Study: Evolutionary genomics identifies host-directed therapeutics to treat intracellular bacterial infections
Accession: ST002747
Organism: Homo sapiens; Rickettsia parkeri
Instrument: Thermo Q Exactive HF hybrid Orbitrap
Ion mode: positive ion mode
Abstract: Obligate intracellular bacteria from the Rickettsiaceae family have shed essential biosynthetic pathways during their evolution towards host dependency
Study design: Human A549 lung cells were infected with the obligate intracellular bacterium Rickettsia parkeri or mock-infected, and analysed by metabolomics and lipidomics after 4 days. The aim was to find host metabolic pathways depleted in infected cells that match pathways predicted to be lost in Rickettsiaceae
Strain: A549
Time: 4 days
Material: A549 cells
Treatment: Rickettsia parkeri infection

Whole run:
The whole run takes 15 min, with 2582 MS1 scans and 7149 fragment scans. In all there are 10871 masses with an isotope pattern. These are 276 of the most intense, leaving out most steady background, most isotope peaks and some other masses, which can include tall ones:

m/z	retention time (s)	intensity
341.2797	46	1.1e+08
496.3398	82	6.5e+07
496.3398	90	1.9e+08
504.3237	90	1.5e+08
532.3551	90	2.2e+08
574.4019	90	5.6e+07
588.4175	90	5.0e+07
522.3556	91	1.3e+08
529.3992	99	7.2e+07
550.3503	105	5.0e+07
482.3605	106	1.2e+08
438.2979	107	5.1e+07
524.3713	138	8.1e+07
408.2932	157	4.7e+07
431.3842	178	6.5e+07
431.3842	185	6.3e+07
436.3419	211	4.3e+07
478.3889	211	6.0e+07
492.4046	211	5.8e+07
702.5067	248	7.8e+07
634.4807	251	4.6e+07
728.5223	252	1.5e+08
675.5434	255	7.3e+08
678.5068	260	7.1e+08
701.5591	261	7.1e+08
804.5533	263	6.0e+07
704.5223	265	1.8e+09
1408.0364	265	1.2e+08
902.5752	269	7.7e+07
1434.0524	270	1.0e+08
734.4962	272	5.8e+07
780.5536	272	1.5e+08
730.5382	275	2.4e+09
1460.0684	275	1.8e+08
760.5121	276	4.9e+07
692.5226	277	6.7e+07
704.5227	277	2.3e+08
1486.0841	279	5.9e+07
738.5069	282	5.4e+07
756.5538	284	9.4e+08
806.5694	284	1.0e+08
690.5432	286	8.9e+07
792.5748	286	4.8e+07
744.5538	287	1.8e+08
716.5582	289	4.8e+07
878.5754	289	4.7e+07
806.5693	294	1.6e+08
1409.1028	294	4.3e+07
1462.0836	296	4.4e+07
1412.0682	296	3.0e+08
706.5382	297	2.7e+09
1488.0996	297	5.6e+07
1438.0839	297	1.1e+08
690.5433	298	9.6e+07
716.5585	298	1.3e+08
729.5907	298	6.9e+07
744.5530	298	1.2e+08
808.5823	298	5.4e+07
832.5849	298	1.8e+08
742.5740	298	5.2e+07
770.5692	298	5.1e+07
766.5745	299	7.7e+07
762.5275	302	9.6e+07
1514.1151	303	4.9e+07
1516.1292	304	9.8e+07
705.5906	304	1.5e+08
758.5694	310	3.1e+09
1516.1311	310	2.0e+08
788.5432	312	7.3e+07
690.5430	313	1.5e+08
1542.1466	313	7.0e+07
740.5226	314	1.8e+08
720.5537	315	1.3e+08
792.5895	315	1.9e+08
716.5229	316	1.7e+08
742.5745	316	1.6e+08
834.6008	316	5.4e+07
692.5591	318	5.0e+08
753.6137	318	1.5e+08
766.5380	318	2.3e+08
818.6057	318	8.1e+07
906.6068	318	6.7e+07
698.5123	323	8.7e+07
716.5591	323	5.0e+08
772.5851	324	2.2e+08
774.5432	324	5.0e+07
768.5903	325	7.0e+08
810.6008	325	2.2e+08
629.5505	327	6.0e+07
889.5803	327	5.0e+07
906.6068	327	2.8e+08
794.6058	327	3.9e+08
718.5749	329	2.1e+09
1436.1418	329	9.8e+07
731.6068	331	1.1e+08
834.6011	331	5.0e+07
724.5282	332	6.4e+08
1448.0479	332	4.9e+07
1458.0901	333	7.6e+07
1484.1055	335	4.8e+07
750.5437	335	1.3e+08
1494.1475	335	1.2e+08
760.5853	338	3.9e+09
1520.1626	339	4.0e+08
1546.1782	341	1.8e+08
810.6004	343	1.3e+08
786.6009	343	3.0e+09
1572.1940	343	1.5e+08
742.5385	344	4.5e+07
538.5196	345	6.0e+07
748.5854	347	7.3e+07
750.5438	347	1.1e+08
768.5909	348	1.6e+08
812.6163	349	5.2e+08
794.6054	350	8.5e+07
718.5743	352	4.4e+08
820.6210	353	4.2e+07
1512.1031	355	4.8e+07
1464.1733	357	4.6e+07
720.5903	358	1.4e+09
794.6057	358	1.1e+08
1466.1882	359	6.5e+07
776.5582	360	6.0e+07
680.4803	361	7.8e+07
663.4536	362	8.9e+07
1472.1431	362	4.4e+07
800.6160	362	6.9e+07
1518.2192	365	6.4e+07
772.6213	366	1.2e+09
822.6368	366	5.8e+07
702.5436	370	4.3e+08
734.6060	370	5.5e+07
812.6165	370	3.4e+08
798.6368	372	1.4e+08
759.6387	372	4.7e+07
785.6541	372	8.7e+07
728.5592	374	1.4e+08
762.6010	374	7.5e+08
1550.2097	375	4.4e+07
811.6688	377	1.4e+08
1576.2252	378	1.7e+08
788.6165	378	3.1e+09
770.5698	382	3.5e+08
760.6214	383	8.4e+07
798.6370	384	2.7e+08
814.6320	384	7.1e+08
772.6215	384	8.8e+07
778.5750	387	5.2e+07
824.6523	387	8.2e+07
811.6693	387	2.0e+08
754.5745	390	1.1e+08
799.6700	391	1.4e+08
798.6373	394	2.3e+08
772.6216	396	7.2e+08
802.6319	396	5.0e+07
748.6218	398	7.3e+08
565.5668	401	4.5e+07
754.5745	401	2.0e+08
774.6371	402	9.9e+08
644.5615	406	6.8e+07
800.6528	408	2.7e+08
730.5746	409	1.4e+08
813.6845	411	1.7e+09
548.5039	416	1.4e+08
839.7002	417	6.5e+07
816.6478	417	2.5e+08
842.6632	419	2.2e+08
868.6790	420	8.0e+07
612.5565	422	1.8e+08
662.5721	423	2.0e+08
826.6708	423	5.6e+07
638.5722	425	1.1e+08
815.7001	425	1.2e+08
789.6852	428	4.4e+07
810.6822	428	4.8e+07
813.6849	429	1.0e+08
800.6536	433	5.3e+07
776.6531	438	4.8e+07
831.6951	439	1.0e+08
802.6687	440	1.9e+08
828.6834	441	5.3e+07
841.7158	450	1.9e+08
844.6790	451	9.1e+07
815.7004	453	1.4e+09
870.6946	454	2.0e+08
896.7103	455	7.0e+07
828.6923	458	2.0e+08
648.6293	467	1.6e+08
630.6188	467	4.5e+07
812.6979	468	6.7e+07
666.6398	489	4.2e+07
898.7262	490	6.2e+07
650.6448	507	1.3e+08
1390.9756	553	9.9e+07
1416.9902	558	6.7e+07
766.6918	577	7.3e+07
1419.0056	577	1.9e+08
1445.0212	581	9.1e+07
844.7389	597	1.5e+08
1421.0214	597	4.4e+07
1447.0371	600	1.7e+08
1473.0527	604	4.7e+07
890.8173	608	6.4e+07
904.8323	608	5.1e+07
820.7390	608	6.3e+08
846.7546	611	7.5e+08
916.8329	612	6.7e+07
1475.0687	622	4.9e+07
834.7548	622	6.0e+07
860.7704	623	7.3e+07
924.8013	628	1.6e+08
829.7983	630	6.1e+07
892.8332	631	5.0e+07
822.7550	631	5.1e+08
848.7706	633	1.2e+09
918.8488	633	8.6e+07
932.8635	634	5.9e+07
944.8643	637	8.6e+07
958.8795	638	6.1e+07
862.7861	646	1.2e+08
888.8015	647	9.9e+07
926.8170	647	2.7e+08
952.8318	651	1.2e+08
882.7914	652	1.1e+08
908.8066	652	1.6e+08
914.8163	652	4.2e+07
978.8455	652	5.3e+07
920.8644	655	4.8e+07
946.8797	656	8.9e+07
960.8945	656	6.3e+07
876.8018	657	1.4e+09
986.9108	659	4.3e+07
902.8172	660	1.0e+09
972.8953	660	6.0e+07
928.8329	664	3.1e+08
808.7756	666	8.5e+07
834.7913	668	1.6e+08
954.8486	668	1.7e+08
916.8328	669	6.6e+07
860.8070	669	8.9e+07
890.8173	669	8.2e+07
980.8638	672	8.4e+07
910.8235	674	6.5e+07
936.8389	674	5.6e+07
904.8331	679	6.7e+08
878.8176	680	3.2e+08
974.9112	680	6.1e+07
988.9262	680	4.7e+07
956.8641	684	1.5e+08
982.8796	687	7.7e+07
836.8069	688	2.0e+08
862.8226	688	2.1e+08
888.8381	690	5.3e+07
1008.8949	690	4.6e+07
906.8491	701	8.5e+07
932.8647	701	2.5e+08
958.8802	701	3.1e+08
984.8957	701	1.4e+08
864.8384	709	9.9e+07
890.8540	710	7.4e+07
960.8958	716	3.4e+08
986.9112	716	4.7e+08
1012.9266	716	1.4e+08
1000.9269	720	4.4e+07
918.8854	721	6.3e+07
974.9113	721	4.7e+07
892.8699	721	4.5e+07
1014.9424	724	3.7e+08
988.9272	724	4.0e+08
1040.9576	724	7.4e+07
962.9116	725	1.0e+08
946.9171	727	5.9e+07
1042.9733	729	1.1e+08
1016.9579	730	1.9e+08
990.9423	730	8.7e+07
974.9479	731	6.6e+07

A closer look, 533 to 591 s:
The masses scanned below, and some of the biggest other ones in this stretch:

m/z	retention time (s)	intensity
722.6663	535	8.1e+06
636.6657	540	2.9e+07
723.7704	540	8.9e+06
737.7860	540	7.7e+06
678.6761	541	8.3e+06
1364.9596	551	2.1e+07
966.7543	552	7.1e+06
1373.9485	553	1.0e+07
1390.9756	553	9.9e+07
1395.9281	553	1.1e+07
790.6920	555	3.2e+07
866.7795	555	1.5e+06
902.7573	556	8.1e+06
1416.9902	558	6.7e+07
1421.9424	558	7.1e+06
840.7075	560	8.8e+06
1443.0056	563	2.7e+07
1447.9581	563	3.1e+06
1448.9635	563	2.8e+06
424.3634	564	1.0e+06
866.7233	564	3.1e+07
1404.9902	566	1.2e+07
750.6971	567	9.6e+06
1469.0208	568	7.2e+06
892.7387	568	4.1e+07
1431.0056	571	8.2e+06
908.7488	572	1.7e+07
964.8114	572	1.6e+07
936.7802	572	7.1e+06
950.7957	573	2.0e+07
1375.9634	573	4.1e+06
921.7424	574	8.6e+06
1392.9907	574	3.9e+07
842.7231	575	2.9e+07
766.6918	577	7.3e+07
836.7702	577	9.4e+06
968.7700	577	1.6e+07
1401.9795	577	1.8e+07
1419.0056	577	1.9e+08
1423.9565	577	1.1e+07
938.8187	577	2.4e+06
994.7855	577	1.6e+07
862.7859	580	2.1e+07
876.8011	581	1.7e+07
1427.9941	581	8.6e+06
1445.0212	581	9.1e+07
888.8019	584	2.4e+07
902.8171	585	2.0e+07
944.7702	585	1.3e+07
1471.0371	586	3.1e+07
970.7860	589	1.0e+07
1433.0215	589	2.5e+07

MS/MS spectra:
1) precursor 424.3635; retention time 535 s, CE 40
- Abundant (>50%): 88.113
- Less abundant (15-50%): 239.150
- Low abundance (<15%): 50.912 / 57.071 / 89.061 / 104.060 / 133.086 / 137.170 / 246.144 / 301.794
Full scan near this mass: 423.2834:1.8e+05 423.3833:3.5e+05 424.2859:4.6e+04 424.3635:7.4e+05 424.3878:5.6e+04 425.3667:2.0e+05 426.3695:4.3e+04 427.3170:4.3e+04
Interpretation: Tentative composition C22H50NO6+.
Peak assignments:
239.150 = C10H23O6+

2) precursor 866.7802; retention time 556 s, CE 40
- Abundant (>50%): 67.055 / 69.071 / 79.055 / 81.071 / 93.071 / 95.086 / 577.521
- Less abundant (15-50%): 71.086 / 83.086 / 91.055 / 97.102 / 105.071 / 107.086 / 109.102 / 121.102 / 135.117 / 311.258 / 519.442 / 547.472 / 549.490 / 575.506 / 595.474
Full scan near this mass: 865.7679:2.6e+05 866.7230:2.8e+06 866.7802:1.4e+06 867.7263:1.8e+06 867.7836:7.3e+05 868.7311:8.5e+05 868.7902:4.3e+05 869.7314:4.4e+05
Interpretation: Tentative composition C53H104NO7+. The call may need more than this one scan. The spectrum may be mixed.
Peak assignments:
67.055 = C5H7+
69.071 = C5H9+
71.086 = C5H11+
79.055 = C6H7+
81.071 = C6H9+
83.086 = C6H11+
91.055 = C7H7+
93.071 = C7H9+
95.086 = C7H11+
97.102 = C7H13+
105.071 = C8H9+
107.086 = C8H11+
109.102 = C8H13+
121.102 = C9H13+
135.117 = C10H15+
549.490 = C35H65O4+
577.521 = C37H69O4+

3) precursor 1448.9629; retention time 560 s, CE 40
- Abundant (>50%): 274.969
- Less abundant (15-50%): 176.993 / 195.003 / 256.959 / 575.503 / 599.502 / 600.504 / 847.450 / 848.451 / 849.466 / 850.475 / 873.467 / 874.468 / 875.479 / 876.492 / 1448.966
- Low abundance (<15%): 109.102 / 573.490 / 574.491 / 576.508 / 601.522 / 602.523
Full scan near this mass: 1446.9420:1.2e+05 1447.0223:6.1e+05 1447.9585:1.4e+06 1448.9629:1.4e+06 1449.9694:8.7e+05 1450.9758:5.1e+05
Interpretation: Tentative composition C79H142NaO17P2+. What was isolated is the M+1 isotope of that ion.

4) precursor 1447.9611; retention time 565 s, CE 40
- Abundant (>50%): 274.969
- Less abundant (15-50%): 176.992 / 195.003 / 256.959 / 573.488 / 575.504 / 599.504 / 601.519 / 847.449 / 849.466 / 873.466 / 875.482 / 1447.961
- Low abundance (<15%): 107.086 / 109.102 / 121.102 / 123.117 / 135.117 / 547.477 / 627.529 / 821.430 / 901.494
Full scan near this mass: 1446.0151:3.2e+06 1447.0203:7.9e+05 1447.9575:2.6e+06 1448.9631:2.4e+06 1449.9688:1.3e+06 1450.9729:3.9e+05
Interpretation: Tentatively the lipid CL 70:6 (C79H142O17P2, [M+Na]+). Much of the strong signal is not assigned to this ion.

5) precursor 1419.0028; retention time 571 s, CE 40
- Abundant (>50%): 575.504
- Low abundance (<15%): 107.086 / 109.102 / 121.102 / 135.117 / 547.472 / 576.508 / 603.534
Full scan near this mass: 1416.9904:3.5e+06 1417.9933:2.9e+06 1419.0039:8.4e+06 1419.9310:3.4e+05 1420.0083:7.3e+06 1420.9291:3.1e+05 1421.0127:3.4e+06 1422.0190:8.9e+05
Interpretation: Tentative composition C77H144NO17P2+. What was isolated is the M+2 isotope of that ion.

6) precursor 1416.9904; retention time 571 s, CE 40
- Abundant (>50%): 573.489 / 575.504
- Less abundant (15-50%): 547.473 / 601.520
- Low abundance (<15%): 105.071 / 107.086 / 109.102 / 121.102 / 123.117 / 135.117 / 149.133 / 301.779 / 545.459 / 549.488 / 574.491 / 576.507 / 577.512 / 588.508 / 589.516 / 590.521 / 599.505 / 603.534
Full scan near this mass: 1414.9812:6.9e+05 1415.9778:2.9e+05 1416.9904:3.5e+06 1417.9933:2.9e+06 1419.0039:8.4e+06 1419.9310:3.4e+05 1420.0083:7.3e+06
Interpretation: Tentative composition C77H144NO17P2+. Much of the strong signal is not assigned to this ion.

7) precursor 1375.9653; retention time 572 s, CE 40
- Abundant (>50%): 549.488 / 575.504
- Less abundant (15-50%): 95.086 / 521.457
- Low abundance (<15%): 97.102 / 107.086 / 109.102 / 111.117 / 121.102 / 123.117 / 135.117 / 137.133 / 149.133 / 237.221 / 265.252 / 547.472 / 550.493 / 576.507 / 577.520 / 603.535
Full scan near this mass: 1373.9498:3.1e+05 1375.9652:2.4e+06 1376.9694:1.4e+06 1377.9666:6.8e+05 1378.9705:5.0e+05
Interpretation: The ion is C75H141O17P2+. Much of the strong signal is not assigned to this ion.

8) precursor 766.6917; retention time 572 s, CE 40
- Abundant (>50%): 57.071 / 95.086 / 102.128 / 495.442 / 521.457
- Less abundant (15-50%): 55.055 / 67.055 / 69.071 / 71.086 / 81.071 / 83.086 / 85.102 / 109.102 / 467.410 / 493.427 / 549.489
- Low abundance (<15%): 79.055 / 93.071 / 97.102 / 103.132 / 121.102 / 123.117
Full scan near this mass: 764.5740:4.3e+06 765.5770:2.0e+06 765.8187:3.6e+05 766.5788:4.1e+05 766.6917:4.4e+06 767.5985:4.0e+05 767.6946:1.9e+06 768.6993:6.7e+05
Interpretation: The ion is C47H92NO6+. Likely class: Glycerolipids.
Peak assignments:
55.055 = C4H7+
57.071 = C4H9+
67.055 = C5H7+
69.071 = C5H9+
71.086 = C5H11+
79.055 = C6H7+
81.071 = C6H9+
83.086 = C6H11+
85.102 = C6H13+
93.071 = C7H9+
95.086 = C7H11+
97.102 = C7H13+
109.102 = C8H13+
121.102 = C9H13+
123.117 = C9H15+
493.427 = C31H57O4+

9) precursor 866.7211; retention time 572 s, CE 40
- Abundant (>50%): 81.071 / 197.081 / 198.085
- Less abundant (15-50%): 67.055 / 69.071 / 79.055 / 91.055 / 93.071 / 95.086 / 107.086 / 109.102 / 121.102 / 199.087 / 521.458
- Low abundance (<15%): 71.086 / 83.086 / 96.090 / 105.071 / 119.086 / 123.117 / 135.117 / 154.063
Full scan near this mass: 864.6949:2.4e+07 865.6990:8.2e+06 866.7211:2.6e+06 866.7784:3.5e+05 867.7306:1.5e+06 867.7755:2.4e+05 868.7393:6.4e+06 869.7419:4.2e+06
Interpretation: Tentative composition C55H96NO6+.
Peak assignments:
67.055 = C5H7+
69.071 = C5H9+
71.086 = C5H11+
79.055 = C6H7+
81.071 = C6H9+
83.086 = C6H11+
91.055 = C7H7+
93.071 = C7H9+
95.086 = C7H11+
105.071 = C8H9+
107.086 = C8H11+
109.102 = C8H13+
119.086 = C9H11+
121.102 = C9H13+
123.117 = C9H15+
135.117 = C10H15+
154.063 = C8H10O3+•
197.081 = C10H13O4+

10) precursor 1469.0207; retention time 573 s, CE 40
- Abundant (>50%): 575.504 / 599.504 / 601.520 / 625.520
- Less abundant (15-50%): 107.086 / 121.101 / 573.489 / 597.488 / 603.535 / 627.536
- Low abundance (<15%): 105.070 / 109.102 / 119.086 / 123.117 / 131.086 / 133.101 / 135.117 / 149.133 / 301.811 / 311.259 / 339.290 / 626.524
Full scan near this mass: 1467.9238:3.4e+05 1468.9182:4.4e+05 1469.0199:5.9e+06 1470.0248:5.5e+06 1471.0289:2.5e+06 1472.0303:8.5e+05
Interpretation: Tentative composition C81H148NO17P2+. Much of the strong signal is not assigned to this ion.

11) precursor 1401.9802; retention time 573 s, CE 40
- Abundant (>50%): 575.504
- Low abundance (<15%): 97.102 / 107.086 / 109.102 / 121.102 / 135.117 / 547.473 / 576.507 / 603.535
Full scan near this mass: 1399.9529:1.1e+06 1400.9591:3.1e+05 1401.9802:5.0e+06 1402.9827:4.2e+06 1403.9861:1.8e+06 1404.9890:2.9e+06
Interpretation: Tentative composition C77H143O17P2+. Much of the strong signal is not assigned to this ion.

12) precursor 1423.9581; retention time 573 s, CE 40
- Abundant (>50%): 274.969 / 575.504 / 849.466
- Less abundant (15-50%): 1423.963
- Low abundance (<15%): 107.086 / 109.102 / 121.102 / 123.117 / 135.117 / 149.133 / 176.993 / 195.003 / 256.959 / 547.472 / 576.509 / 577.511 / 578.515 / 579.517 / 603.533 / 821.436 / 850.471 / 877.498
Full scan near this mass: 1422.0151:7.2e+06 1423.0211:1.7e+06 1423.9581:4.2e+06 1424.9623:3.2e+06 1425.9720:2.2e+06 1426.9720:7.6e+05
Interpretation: Appears at about the same time as scan 11, and the two masses fit one molecule, C77H142O17P2, as [M+H]+ there and [M+Na]+ here. So this ion is probably C77H142NaO17P2+.

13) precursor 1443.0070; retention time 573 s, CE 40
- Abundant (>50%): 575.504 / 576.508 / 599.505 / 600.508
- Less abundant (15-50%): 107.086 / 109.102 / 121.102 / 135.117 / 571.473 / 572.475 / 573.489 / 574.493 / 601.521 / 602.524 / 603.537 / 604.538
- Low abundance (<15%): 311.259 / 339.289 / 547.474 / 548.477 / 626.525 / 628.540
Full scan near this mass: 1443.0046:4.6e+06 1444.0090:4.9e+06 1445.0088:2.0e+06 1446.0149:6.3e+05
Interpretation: Elutes with scan 4, and the two masses fit one molecule, C79H142O17P2, as [M+Na]+ there and [M+NH4]+ here. That would make the ion C79H146NO17P2+.

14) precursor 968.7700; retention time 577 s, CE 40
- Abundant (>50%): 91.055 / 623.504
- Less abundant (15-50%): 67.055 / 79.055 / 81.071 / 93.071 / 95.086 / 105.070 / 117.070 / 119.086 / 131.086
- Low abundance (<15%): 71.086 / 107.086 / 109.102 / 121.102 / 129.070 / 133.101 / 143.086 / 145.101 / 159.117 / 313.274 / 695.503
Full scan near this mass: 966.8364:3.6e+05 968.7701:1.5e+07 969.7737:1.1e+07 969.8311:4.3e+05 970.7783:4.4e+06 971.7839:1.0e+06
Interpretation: The ion is C63H102NO6+. Likely class: Glycerolipids.
Peak assignments:
67.055 = C5H7+
71.086 = C5H11+
79.055 = C6H7+
81.071 = C6H9+
91.055 = C7H7+
93.071 = C7H9+
95.086 = C7H11+
105.070 = C8H9+
107.086 = C8H11+
109.102 = C8H13+
117.070 = C9H9+
119.086 = C9H11+
121.102 = C9H13+
129.070 = C10H9+
131.086 = C10H11+
133.101 = C10H13+
143.086 = C11H11+
145.101 = C11H13+
159.117 = C12H15+

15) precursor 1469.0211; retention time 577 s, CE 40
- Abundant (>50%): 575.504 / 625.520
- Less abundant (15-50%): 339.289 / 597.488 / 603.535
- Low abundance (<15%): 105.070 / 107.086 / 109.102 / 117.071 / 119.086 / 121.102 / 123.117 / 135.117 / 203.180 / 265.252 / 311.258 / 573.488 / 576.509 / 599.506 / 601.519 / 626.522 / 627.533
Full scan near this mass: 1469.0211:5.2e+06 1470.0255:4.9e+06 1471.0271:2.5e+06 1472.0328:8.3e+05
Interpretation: The ion is C81H148NO17P2+. Much of the strong signal is not assigned to this ion.

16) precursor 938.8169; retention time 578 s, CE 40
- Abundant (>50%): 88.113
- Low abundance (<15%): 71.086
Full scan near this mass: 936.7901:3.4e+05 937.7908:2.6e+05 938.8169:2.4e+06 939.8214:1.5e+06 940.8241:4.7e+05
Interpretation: Tentative composition C60H108NO6+.

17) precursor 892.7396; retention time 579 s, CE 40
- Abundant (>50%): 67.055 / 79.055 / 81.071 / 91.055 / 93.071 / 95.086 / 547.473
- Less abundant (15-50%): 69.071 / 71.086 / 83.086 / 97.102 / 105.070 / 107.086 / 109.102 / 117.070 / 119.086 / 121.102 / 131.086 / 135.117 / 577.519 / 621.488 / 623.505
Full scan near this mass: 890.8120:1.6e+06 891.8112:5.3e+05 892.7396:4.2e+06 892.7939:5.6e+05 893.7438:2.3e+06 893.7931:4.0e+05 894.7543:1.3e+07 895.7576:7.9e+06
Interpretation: The ion is C57H98NO6+.
Peak assignments:
67.055 = C5H7+
69.071 = C5H9+
71.086 = C5H11+
79.055 = C6H7+
81.071 = C6H9+
83.086 = C6H11+
91.055 = C7H7+
93.071 = C7H9+
95.086 = C7H11+
97.102 = C7H13+
105.070 = C8H9+
107.086 = C8H11+
109.102 = C8H13+
117.070 = C9H9+
119.086 = C9H11+
121.102 = C9H13+
131.086 = C10H11+
135.117 = C10H15+

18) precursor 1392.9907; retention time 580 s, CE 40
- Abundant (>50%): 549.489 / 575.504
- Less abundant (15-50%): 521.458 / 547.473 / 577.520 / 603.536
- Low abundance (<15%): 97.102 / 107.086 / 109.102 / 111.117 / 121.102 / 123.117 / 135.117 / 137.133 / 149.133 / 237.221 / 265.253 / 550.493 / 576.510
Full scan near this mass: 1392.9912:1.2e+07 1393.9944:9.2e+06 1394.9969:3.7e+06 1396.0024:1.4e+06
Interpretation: The ion is C75H144NO17P2+. Much of the strong signal is not assigned to this ion.

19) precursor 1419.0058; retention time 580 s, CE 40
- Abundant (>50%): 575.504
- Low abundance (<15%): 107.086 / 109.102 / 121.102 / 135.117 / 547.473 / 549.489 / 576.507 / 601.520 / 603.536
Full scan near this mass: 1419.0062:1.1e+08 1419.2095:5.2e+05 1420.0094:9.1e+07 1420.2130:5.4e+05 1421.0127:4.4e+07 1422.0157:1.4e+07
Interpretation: Comes out with scan 11, and together they fit one molecule, C77H142O17P2, as [M+H]+ there and [M+NH4]+ here. So this ion is probably C77H146NO17P2+.

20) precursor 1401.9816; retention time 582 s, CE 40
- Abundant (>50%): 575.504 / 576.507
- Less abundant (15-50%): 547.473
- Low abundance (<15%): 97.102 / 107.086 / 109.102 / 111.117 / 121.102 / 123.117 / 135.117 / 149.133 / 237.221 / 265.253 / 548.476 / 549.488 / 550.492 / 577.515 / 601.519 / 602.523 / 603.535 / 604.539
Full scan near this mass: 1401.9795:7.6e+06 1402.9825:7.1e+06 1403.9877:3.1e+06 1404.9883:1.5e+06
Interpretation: The ion is C77H143O17P2+. Another ion of the same compound would help confirm this. Much of the strong signal is not assigned to this ion.

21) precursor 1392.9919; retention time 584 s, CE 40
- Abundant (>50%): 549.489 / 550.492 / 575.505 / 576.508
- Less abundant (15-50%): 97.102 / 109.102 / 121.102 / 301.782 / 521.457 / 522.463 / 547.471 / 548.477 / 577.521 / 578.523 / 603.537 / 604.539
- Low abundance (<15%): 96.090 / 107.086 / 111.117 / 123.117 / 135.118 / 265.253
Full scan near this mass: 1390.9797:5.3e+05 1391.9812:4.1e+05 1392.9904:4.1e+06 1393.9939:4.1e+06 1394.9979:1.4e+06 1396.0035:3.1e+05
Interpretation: The ion is C75H144NO17P2+. Much of the strong signal is not assigned to this ion.

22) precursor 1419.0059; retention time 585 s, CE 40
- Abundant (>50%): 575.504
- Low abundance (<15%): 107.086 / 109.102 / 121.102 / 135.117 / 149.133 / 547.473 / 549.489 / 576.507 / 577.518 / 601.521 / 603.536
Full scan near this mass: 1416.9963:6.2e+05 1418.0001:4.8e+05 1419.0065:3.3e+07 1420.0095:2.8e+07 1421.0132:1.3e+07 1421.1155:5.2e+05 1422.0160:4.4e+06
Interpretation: Elutes with scan 11, and the two masses fit one molecule, C77H142O17P2, as [M+H]+ there and [M+NH4]+ here. The ion is then C77H146NO17P2+.

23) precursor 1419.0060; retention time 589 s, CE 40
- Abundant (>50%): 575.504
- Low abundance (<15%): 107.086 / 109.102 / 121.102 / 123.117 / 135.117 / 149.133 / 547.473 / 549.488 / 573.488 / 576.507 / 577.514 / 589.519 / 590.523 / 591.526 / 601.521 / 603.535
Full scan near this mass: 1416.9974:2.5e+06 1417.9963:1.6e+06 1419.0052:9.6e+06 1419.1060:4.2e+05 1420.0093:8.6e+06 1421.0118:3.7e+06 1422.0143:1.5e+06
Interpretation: This mass peaks at the same time as that of scan 11, and together they fit one molecule, C77H142O17P2, as [M+H]+ there and [M+NH4]+ here. So this ion is probably C77H146NO17P2+.

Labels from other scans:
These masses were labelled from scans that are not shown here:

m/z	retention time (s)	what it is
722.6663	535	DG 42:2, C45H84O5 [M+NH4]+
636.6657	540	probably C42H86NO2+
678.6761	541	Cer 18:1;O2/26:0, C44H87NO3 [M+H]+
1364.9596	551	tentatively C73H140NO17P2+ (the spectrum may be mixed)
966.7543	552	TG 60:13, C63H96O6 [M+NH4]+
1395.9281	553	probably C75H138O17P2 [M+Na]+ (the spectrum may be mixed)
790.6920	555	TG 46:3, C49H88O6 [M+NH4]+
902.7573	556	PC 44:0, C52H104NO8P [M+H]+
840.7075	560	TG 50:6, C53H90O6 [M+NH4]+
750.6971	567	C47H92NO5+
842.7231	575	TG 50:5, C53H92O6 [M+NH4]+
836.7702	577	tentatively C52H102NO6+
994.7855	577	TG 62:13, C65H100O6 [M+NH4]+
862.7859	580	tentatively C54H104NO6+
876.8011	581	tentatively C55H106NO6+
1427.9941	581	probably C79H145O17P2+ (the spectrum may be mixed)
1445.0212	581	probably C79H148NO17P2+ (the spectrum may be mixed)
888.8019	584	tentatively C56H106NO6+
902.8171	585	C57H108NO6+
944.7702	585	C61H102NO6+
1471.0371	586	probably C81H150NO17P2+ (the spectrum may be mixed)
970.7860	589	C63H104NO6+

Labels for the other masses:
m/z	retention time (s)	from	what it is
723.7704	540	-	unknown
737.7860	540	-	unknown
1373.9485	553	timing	probably [M+H]+ of the molecule that gives 1395.9281 (C75H138O17P2)
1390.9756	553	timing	probably [M+NH4]+ of the molecule that gives 1395.9281 (C75H138O17P2)
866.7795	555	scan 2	tentatively C53H104NO7+ (the spectrum may be mixed)
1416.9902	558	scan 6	tentatively C77H144NO17P2+ (the spectrum may be mixed)
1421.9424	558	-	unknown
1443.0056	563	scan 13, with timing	probably [M+NH4]+ of the molecule that gives 1447.9581 (tentatively CL 70:6)
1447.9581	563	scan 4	tentatively CL 70:6, C79H142O17P2 [M+Na]+ (the spectrum may be mixed)
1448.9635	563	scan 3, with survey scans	probably an isotope peak of 1447.9581
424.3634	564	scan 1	tentatively C22H50NO6+
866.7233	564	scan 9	tentatively C55H96NO6+
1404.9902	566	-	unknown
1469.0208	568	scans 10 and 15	tentatively C81H148NO17P2+ (the spectrum may be mixed)
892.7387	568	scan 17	C57H98NO6+
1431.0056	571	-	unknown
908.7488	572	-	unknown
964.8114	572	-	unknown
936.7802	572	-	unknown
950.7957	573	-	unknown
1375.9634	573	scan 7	probably C75H141O17P2+ (the spectrum may be mixed)
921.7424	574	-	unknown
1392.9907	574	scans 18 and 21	probably C75H144NO17P2+ (the spectrum may be mixed)
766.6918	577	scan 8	C47H92NO6+
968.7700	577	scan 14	C63H102NO6+
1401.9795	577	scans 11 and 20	tentatively C77H143O17P2+ (the spectrum may be mixed), which with 1423.9565 and 1419.0056 fits [M+H]+ of C77H142O17P2
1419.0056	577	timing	probably [M+NH4]+ of the molecule that gives 1401.9795 (tentatively C77H142O17P2)
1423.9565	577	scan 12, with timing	probably [M+Na]+ of the molecule that gives 1401.9795 (tentatively C77H142O17P2)
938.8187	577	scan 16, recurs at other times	tentatively C60H108NO6+ (perhaps background, or a peak's tail)
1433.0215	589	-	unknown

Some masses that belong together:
- At 553 s, 3 masses probably come from one molecule, C75H138O17P2: 1395.9281 [M+Na]+, 1373.9485 [M+H]+ and 1390.9756 [M+NH4]+.
- At 563 s, 2 masses probably come from one molecule, tentatively CL 70:6 (C79H142O17P2): 1447.9581 [M+Na]+ and 1443.0056 [M+NH4]+.
- At 577 s, 3 masses probably come from one molecule, C77H142O17P2: 1401.9795 [M+H]+, 1423.9565 [M+Na]+ and 1419.0056 [M+NH4]+.